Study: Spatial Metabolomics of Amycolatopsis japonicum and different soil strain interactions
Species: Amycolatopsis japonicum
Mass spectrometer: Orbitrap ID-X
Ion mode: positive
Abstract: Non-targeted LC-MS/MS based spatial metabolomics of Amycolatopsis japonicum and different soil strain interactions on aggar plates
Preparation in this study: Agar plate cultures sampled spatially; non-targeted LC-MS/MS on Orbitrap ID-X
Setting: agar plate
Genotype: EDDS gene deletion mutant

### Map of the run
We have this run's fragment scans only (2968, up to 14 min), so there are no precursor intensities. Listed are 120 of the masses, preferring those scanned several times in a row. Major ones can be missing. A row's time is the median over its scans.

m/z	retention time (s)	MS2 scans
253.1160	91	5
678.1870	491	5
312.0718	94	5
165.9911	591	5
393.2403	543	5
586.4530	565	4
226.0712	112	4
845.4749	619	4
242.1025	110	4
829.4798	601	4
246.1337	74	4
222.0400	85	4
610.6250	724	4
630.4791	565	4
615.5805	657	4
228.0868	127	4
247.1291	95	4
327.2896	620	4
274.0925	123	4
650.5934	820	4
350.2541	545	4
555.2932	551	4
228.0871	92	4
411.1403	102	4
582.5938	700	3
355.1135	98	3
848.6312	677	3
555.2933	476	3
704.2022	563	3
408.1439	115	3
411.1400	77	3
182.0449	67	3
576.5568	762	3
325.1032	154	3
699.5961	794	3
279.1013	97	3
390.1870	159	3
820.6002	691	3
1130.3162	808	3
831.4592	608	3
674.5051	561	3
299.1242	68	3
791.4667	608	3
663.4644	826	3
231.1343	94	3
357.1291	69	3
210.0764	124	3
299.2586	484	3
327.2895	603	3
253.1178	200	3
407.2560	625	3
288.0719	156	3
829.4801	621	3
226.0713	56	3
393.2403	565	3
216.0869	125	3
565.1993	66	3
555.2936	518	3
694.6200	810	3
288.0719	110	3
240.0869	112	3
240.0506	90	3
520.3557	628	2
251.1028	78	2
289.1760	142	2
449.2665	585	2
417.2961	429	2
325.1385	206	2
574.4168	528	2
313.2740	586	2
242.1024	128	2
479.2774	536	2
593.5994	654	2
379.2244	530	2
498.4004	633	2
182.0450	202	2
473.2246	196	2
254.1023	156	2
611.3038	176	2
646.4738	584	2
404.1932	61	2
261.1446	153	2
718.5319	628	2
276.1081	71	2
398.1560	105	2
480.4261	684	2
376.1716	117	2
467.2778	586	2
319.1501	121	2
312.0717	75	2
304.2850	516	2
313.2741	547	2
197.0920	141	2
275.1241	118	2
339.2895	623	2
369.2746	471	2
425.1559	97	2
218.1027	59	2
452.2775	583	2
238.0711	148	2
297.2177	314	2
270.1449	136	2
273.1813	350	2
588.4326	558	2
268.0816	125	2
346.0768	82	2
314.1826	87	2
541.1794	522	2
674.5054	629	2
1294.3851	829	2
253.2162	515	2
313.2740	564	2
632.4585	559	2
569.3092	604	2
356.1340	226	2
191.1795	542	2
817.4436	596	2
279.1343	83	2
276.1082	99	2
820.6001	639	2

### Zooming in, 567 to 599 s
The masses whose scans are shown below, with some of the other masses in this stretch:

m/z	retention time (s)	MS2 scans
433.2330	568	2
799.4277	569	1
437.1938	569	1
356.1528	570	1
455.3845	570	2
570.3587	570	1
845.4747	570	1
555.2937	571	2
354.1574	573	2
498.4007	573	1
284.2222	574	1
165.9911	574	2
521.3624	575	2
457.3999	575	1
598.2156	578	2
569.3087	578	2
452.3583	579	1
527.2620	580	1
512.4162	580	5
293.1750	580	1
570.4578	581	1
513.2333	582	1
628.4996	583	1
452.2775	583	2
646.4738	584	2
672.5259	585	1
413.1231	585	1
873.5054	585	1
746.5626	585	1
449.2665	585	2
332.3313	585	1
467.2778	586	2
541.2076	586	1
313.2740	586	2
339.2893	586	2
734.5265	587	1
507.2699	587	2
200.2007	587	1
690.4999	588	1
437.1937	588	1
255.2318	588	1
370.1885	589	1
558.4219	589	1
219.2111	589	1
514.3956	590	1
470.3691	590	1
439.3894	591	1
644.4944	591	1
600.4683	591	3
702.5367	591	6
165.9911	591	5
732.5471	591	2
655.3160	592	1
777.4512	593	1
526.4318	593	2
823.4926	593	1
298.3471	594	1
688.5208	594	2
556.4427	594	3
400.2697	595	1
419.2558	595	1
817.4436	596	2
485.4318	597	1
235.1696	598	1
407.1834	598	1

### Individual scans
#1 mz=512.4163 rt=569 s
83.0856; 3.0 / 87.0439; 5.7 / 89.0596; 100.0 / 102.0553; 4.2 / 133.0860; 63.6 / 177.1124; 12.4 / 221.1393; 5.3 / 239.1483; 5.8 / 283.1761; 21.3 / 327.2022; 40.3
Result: Likely formula C26H54O8 ([M+NH4]+, ion C26H58NO8+). (p = 0.95). Likely class: Organooxygen compounds.
Peak assignments: m/z 87.0439 C4H7O2+; m/z 89.0596 C4H9O2+; m/z 133.0860 C6H13O3+; m/z 177.1124 C8H17O4+; m/z 239.1483 C10H23O6+; m/z 327.2022 C14H31O8+

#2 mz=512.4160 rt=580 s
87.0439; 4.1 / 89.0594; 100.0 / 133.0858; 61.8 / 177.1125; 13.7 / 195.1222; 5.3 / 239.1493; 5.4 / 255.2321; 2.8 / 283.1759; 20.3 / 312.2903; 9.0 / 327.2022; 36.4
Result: Likely formula C26H54O8 ([M+NH4]+, ion C26H58NO8+). (p = 0.95). Likely class: Organooxygen compounds.
Peak assignments: m/z 87.0439 C4H7O2+; m/z 89.0594 C4H9O2+; m/z 133.0858 C6H13O3+; m/z 177.1125 C8H17O4+; m/z 195.1222 C8H19O5+; m/z 239.1493 C10H23O6+; m/z 283.1759 C12H27O7+; m/z 327.2022 C14H31O8+

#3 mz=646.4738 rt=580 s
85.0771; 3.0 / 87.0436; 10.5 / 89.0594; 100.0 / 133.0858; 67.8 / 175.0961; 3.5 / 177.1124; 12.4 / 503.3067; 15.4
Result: [M+NH4]+ of C31H64O12; best candidate, uncertain: CCCCCCCCCOCCOCCOCCOCCOCCOCCOCCOCCOCCOCCOCCO. (p = 0.68). Likely class: Organooxygen compounds.
Chance of each structure for C31H64O12 [M+NH4]+: CCCCCCCCCOCCOCCOCCOCCOCCOCCOCCOCCOCCOCCOCCO: 0.68; none of these: 0.32
Peak assignments: m/z 87.0436 C4H7O2+; m/z 89.0594 C4H9O2+; m/z 133.0858 C6H13O3+; m/z 177.1124 C8H17O4+; m/z 503.3067 C22H47O12+

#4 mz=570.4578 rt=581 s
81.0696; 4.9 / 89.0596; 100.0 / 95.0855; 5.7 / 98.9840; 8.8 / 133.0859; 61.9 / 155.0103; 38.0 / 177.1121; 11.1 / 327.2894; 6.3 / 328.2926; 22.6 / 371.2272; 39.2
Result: Likely formula C29H60O9 ([M+NH4]+, ion C29H64NO9+). (p = 0.91). Likely class: Organooxygen compounds.
Chance of each structure for C29H60O9 [M+NH4]+: CCCCCCCCCCCC(C)OCCOCCOCCOCCOCCOCCOCCOCCO: 0.26; CCCCCCCCCCCCCOCCOCCOCCOCCOCCOCCOCCOCCO: 0.14; CCCCCCCCCCC(CC)OCCOCCOCCOCCOCCOCCOCCOCCO (in silico): 0.04; CCCCCCC(CCCCCC)OCCOCCOCCOCCOCCOCCOCCOCCO (in silico): 0.03; none of these: 0.53
Peak assignments: m/z 81.0696 C6H9+; m/z 89.0596 C4H9O2+; m/z 95.0855 C7H11+; m/z 133.0859 C6H13O3+; m/z 177.1121 C8H17O4+; m/z 371.2272 C16H35O9+

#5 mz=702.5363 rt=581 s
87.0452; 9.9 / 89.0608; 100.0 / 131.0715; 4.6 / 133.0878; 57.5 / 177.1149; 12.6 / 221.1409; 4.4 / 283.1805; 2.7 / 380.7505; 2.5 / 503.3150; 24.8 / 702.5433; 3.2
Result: Best ion formula, uncertain: C35H76NO12+.

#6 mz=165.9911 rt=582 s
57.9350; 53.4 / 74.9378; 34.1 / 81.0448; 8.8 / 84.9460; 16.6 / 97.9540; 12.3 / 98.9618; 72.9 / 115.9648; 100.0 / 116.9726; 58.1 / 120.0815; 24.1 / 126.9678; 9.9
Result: Reads as inorganic or metal-containing ion. (p = 0.80)

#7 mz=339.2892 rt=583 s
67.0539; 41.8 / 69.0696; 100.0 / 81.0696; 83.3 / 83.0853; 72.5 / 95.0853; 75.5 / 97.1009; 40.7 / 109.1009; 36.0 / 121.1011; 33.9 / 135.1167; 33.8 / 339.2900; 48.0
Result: Likely formula C21H40O4 ([M+H-H2O]+, ion C21H39O3+). (p = 0.96). Likely class: Glycerolipids.
Peak assignments: m/z 67.0539 C5H7+; m/z 69.0696 C5H9+; m/z 81.0696 C6H9+; m/z 83.0853 C6H11+; m/z 95.0853 C7H11+; m/z 97.1009 C7H13+; m/z 109.1009 C8H13+; m/z 121.1011 C9H13+; m/z 135.1167 C10H15+; m/z 339.2900 precursor

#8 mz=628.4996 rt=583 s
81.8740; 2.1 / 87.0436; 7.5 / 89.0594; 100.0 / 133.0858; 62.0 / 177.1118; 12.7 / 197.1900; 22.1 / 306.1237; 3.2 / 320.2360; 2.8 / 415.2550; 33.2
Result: [M+NH4]+ of C32H66O10; a weak lead is CCCCCCCCCCCCCCOCCOCCOCCOCCOCCOCCOCCOCCOCCO or something close to it. (p = 0.65).
Peak assignments: m/z 87.0436 C4H7O2+; m/z 89.0594 C4H9O2+; m/z 133.0858 C6H13O3+; m/z 177.1118 C8H17O4+; m/z 197.1900 C13H25O+; m/z 415.2550 C18H39O10+

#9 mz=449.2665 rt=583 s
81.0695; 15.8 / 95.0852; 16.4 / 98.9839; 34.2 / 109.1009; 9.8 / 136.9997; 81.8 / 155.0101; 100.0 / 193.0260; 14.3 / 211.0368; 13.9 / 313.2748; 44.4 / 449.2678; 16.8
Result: Small ions: 109.1009 C8H13+, 95.0852 C7H11+, 81.0695 C6H9+.

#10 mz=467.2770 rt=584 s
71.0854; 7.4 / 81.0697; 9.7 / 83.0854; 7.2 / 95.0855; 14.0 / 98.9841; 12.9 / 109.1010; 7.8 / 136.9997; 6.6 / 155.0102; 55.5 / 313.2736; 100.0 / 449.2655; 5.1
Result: Best ion formula, uncertain: C22H44O8P+. (p = 0.68). Likely class: Glycerophospholipids.
Peak assignments: m/z 71.0854 C5H11+; m/z 81.0697 C6H9+; m/z 83.0854 C6H11+; m/z 95.0855 C7H11+; m/z 98.9841 H4O4P+; m/z 109.1010 C8H13+; m/z 136.9997 C3H6O4P+; m/z 155.0102 C3H8O5P+; m/z 313.2736 C19H37O3+; m/z 449.2655 C22H42O7P+ (loss of H2O)

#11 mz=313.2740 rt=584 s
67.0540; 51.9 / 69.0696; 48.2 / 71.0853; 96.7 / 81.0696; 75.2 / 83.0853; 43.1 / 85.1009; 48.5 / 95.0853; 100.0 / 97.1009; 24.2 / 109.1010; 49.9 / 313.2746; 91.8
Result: The ion is C19H37O3+. (p = 1.00). Likely class: Glycerolipids.
Peak assignments: m/z 67.0540 C5H7+; m/z 69.0696 C5H9+; m/z 71.0853 C5H11+; m/z 81.0696 C6H9+; m/z 83.0853 C6H11+; m/z 85.1009 C6H13+; m/z 95.0853 C7H11+; m/z 97.1009 C7H13+; m/z 109.1010 C8H13+; m/z 313.2746 precursor

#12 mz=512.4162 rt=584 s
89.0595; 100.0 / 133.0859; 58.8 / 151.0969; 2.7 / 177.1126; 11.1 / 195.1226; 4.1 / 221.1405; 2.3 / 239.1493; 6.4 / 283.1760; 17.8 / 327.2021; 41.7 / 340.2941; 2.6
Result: Likely formula C26H54O8 ([M+NH4]+, ion C26H58NO8+). (p = 0.95).
Peak assignments: m/z 89.0595 C4H9O2+; m/z 133.0859 C6H13O3+; m/z 177.1126 C8H17O4+; m/z 195.1226 C8H19O5+; m/z 239.1493 C10H23O6+; m/z 327.2021 C14H31O8+

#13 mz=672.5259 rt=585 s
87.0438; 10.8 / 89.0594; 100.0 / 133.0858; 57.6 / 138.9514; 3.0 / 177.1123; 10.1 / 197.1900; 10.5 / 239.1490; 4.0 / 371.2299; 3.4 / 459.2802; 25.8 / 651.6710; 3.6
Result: Likely formula C34H70O11 ([M+NH4]+, ion C34H74NO11+). (p = 0.92). Likely class: Organooxygen compounds.
Chance of each structure for C34H70O11 [M+NH4]+: CCCCCCCCCCCCCCOCCOCCOCCOCCOCCOCCOCCOCCOCCOCCO: 0.28; CCCCCCCCCCCCC(C)OCCOCCOCCOCCOCCOCCOCCOCCOCCOCCO (in silico): 0.05; none of these: 0.67
Peak assignments: m/z 87.0438 C4H7O2+; m/z 89.0594 C4H9O2+; m/z 133.0858 C6H13O3+; m/z 177.1123 C8H17O4+; m/z 197.1900 C13H25O+; m/z 459.2802 C20H43O11+

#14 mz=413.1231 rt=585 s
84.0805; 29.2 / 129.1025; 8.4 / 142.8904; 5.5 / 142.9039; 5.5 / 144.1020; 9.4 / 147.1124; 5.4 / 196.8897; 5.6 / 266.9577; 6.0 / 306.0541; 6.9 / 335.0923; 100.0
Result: Small ions: 147.1124 C6H15N2O2+, 144.1020 C7H14NO2+, 129.1025 C6H13N2O+, 84.0805 C5H10N+. Often a marker: 84.0805 (lysine or pipecolate immonium); isomers are possible.

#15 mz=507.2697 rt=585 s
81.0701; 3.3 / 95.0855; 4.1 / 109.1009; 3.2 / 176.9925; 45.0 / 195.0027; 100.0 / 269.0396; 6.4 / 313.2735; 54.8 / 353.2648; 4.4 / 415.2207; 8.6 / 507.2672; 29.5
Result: [M+Na]+ of LPG 16:0, C22H45O9P. (p = 0.93).
Peak assignments: m/z 95.0855 C7H11+; m/z 176.9925 C3H7NaO5P+; m/z 195.0027 C3H9NaO6P+; m/z 269.0396 C6H15NaO8P+; m/z 313.2735 C19H37O3+; m/z 353.2648 C19H38NaO4+; m/z 415.2207 C19H37NaO6P+ (loss of C3H8O3); m/z 507.2672 precursor

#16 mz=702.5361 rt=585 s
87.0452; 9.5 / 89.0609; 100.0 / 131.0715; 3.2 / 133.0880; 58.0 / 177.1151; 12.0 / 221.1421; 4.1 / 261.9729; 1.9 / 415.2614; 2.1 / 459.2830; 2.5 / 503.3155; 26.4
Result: Best ion formula, uncertain: C35H76NO12+.

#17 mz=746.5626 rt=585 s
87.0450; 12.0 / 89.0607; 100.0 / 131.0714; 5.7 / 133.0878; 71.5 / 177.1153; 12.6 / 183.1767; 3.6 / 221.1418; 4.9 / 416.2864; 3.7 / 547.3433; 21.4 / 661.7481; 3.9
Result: Best ion formula, uncertain: C37H80NO13+. This scan alone may not settle the call.

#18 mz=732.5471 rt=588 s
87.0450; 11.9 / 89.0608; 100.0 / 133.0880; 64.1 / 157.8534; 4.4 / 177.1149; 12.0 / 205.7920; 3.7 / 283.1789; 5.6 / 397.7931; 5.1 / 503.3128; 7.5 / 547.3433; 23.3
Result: The ion is C36H78NO13+. This scan alone may not settle the call.

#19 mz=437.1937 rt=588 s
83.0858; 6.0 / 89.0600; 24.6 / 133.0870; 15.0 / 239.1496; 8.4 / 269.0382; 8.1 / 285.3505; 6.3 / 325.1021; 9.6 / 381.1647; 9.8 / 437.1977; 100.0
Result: Small ions: 89.0600 C4H9O2+, 83.0858 C6H11+. Often a marker: 89.0600 (polyethylene glycol unit); isomers are possible.

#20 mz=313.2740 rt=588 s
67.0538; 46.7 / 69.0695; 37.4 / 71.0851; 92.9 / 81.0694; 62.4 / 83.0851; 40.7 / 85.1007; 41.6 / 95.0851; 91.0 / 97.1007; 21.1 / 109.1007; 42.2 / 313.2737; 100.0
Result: The ion is C19H37O3+. (p = 1.00). Likely class: Glycerolipids.
Peak assignments: m/z 67.0538 C5H7+; m/z 69.0695 C5H9+; m/z 71.0851 C5H11+; m/z 81.0694 C6H9+; m/z 83.0851 C6H11+; m/z 85.1007 C6H13+; m/z 95.0851 C7H11+; m/z 97.1007 C7H13+; m/z 109.1007 C8H13+; m/z 313.2737 precursor

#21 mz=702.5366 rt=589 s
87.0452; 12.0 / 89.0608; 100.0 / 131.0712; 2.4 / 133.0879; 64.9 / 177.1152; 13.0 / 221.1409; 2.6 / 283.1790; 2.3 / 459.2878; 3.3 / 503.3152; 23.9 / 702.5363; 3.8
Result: Best ion formula, uncertain: C35H76NO12+.

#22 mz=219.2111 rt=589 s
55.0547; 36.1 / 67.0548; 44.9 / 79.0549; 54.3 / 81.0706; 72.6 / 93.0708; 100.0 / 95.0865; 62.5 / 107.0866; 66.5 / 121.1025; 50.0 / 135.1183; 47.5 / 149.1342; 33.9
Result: The ion is C16H27+. This scan alone may not settle the call. (p = 0.90).
Peak assignments: m/z 55.0547 C4H7+; m/z 67.0548 C5H7+; m/z 79.0549 C6H7+; m/z 81.0706 C6H9+; m/z 93.0708 C7H9+

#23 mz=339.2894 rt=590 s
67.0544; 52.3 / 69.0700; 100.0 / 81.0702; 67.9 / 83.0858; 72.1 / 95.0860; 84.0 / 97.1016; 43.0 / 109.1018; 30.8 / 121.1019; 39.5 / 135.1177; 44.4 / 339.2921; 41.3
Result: Likely formula C21H40O4 ([M+H-H2O]+, ion C21H39O3+). (p = 0.96). Likely class: Glycerolipids.
Peak assignments: m/z 67.0544 C5H7+; m/z 69.0700 C5H9+; m/z 81.0702 C6H9+; m/z 83.0858 C6H11+; m/z 95.0860 C7H11+; m/z 97.1016 C7H13+; m/z 109.1018 C8H13+; m/z 121.1019 C9H13+; m/z 339.2921 precursor

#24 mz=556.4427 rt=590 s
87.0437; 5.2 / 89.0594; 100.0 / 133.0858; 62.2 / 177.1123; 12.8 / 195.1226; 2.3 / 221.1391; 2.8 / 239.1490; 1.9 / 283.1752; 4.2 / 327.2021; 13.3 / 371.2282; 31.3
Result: [M+NH4]+ of C28H58O9; probably Octaethylene glycol monododecyl ether, CCCCCCCCCCCCOCCOCCOCCOCCOCCOCCOCCOCCO or a near isomer. (p = 0.71). Likely class: Organooxygen compounds.
Peak assignments: m/z 87.0437 C4H7O2+; m/z 89.0594 C4H9O2+; m/z 133.0858 C6H13O3+; m/z 177.1123 C8H17O4+; m/z 283.1752 C12H27O7+; m/z 327.2021 C14H31O8+; m/z 371.2282 C16H35O9+

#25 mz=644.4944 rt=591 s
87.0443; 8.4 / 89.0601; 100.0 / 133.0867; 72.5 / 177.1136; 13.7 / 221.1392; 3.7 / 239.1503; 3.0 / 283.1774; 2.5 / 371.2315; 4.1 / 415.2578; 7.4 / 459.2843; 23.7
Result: [M+NH4]+ of C32H66O11; a weak lead is CCCCCCCCCCCCOCCOCCOCCOCCOCCOCCOCCOCCOCCOCCO or something close to it. (p = 0.55). Likely class: Organooxygen compounds. This scan alone may not settle the call.
Peak assignments: m/z 87.0443 C4H7O2+; m/z 89.0601 C4H9O2+; m/z 133.0867 C6H13O3+

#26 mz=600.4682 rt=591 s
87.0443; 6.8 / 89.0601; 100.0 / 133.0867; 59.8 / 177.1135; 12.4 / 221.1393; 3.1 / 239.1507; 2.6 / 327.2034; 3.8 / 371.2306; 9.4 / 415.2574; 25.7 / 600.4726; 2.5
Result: [M+NH4]+ of C30H62O10; a weak lead is Polidocanol, CCCCCCCCCCCCOCCOCCOCCOCCOCCOCCOCCOCCOCCO or something close to it. This scan alone may not settle the call. (p = 0.64).
Chance of each structure for C30H62O10 [M+NH4]+: Polidocanol, CCCCCCCCCCCCOCCOCCOCCOCCOCCOCCOCCOCCOCCO: 0.18; none of these: 0.82
Peak assignments: m/z 87.0443 C4H7O2+; m/z 89.0601 C4H9O2+; m/z 133.0867 C6H13O3+; m/z 600.4726 precursor

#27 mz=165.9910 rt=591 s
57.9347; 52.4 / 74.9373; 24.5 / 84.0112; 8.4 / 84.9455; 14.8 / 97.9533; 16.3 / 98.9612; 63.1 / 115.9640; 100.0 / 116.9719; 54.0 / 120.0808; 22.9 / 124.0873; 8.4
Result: Reads as inorganic or metal-containing ion. (p = 0.80)

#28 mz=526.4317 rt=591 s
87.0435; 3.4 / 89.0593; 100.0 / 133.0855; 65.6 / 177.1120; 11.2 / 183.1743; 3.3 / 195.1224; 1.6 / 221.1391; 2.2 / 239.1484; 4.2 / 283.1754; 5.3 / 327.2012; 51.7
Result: Likely formula C27H56O8 ([M+NH4]+, ion C27H60NO8+). (p = 0.99). Likely class: Organooxygen compounds.
Chance of each structure for C27H56O8 [M+NH4]+: CCCCCCCCCCCCCOCCOCCOCCOCCOCCOCCOCCO: 0.19; CCCCCCCCCCCC(C)OCCOCCOCCOCCOCCOCCOCCO (in silico): 0.10; none of these: 0.71
Peak assignments: m/z 239.1484 C10H23O6+; m/z 283.1754 C12H27O7+; m/z 327.2012 C14H31O8+

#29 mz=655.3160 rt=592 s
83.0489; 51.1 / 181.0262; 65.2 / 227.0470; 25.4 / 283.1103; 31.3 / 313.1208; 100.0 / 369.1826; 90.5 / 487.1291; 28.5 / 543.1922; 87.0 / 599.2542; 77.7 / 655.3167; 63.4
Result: Mass differences fit C4H8 to 599.2542. Small ions: 83.0489 C5H7O+.

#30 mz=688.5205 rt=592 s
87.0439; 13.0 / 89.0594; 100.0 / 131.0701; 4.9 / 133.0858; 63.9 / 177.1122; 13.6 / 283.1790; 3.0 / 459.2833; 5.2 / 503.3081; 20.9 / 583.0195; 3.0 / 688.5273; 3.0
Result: Likely formula C34H70O12 ([M+NH4]+, ion C34H74NO12+). (p = 0.89).
Chance of each structure for C34H70O12 [M+NH4]+: CCCCCCCCCCCCOCCOCCOCCOCCOCCOCCOCCOCCOCCOCCOCCO: 0.36; CCCCCCCCCCC(C)OCCOCCOCCOCCOCCOCCOCCOCCOCCOCCOCCO (in silico): 0.04; none of these: 0.60
Peak assignments: m/z 87.0439 C4H7O2+; m/z 89.0594 C4H9O2+; m/z 131.0701 C6H11O3+; m/z 133.0858 C6H13O3+; m/z 177.1122 C8H17O4+; m/z 688.5273 precursor

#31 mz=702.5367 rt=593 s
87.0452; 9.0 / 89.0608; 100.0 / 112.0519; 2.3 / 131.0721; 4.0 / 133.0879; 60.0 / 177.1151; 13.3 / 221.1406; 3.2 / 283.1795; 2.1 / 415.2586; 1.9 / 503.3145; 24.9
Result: Best ion formula, uncertain: C35H76NO12+.

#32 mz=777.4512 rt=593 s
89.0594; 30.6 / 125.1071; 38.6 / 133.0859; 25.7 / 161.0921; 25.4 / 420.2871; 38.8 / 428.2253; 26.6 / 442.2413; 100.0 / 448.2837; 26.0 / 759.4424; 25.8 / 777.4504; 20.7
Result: Small ions: 161.0921 C6H13N2O3+, 133.0859 C6H13O3+, 125.1071 C7H13N2+, 89.0594 C4H9O2+. Often a marker: 133.0859 (polyethylene glycol unit), 89.0594 (polyethylene glycol unit); isomers are possible.

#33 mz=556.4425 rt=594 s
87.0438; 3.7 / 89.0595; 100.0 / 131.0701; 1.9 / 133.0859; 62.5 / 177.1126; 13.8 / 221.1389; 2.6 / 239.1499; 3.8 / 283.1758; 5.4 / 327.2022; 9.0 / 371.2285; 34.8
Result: [M+NH4]+ of C28H58O9; probably Octaethylene glycol monododecyl ether, CCCCCCCCCCCCOCCOCCOCCOCCOCCOCCOCCOCCO or a near isomer. (p = 0.71). Likely class: Organooxygen compounds.
Peak assignments: m/z 89.0595 C4H9O2+; m/z 133.0859 C6H13O3+; m/z 177.1126 C8H17O4+; m/z 283.1758 C12H27O7+; m/z 327.2022 C14H31O8+; m/z 371.2285 C16H35O9+

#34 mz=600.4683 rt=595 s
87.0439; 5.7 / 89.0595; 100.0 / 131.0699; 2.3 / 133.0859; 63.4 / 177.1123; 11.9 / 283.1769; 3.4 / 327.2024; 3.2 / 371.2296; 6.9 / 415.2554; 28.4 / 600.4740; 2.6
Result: [M+NH4]+ of C30H62O10; probably Polidocanol, CCCCCCCCCCCCOCCOCCOCCOCCOCCOCCOCCOCCOCCO or a near isomer. (p = 0.86). Likely class: Organooxygen compounds.
Peak assignments: m/z 87.0439 C4H7O2+; m/z 89.0595 C4H9O2+; m/z 133.0859 C6H13O3+; m/z 177.1123 C8H17O4+; m/z 600.4740 precursor

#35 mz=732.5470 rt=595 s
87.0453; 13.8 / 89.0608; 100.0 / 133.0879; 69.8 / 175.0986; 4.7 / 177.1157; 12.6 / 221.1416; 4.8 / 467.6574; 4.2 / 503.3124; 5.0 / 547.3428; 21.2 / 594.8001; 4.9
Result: Best ion formula, uncertain: C36H78NO13+. This scan alone may not settle the call.

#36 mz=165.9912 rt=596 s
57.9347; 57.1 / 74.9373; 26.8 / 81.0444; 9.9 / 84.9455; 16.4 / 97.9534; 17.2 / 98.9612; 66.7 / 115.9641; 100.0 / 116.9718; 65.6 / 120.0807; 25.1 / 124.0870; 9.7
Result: Reads as inorganic or metal-containing ion. (p = 0.80)

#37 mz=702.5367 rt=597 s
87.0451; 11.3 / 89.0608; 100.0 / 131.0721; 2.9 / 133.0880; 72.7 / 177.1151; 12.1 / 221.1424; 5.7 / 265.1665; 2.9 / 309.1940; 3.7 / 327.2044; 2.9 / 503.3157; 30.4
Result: Best ion formula, uncertain: C35H76NO12+.

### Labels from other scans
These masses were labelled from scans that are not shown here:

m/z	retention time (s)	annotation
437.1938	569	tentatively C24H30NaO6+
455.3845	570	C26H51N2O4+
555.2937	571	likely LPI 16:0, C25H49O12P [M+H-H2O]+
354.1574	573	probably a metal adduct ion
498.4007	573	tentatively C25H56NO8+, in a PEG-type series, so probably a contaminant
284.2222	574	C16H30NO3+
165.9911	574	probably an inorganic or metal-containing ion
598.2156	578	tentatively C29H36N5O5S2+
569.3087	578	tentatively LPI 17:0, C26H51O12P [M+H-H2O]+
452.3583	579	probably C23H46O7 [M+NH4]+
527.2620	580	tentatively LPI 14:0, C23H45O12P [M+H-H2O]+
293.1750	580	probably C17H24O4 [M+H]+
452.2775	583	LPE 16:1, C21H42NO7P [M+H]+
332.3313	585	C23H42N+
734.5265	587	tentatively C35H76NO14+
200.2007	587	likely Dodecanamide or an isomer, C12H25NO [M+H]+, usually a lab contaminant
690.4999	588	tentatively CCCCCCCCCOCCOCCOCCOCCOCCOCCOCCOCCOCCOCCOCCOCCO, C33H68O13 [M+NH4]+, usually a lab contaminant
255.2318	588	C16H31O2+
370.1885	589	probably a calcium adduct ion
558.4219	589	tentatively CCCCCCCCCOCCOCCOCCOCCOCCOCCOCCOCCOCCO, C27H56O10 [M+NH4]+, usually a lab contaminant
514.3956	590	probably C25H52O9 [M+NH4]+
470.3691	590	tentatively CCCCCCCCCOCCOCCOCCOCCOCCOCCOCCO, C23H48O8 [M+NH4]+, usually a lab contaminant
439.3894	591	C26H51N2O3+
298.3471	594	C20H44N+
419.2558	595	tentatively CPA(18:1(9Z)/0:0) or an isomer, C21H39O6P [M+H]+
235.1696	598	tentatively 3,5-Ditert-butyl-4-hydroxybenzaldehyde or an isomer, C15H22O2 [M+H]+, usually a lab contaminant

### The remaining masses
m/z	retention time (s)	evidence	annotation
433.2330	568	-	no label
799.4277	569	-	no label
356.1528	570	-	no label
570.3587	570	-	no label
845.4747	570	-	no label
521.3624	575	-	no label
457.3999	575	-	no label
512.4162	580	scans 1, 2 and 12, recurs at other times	probably C26H54O8 [M+NH4]+ (perhaps background, or a peak's tail)
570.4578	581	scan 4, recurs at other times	probably C29H60O9 [M+NH4]+ (perhaps background, or a peak's tail)
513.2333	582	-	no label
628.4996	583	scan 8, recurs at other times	tentatively CCCCCCCCCCCCCCOCCOCCOCCOCCOCCOCCOCCOCCOCCO or an isomer, C32H66O10 [M+NH4]+, usually a lab contaminant (perhaps background, or a peak's tail)
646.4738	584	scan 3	tentatively CCCCCCCCCOCCOCCOCCOCCOCCOCCOCCOCCOCCOCCOCCO, C31H64O12 [M+NH4]+, usually a lab contaminant
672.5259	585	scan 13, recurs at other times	probably C34H70O11 [M+NH4]+ (perhaps background, or a peak's tail)
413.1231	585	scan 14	no label
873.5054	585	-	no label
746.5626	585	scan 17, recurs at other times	tentatively C37H80NO13+ (perhaps background, or a peak's tail)
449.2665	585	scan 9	no label
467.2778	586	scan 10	tentatively C22H44O8P+
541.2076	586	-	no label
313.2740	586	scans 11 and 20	C19H37O3+
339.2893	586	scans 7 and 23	probably C21H40O4 [M+H-H2O]+
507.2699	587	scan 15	LPG 16:0, C22H45O9P [M+Na]+
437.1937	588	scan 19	no label
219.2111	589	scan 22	probably C16H27+
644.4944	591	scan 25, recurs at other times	tentatively CCCCCCCCCCCCOCCOCCOCCOCCOCCOCCOCCOCCOCCOCCO or an isomer, C32H66O11 [M+NH4]+, usually a lab contaminant (perhaps background, or a peak's tail)
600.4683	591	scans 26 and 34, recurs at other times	likely Polidocanol or an isomer, C30H62O10 [M+NH4]+, usually a lab contaminant (perhaps background, or a peak's tail)
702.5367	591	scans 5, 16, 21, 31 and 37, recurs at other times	tentatively C35H76NO12+ (perhaps background, or a peak's tail)
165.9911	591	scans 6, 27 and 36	probably an inorganic or metal-containing ion
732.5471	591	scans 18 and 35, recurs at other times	probably C36H78NO13+ (perhaps background, or a peak's tail)
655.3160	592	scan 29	no label
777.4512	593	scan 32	no label
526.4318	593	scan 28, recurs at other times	probably C27H56O8 [M+NH4]+ (perhaps background, or a peak's tail)
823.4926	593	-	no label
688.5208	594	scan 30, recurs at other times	probably C34H70O12 [M+NH4]+ (perhaps background, or a peak's tail)
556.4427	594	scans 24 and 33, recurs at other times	likely Octaethylene glycol monododecyl ether or an isomer, C28H58O9 [M+NH4]+, usually a lab contaminant (perhaps background, or a peak's tail)
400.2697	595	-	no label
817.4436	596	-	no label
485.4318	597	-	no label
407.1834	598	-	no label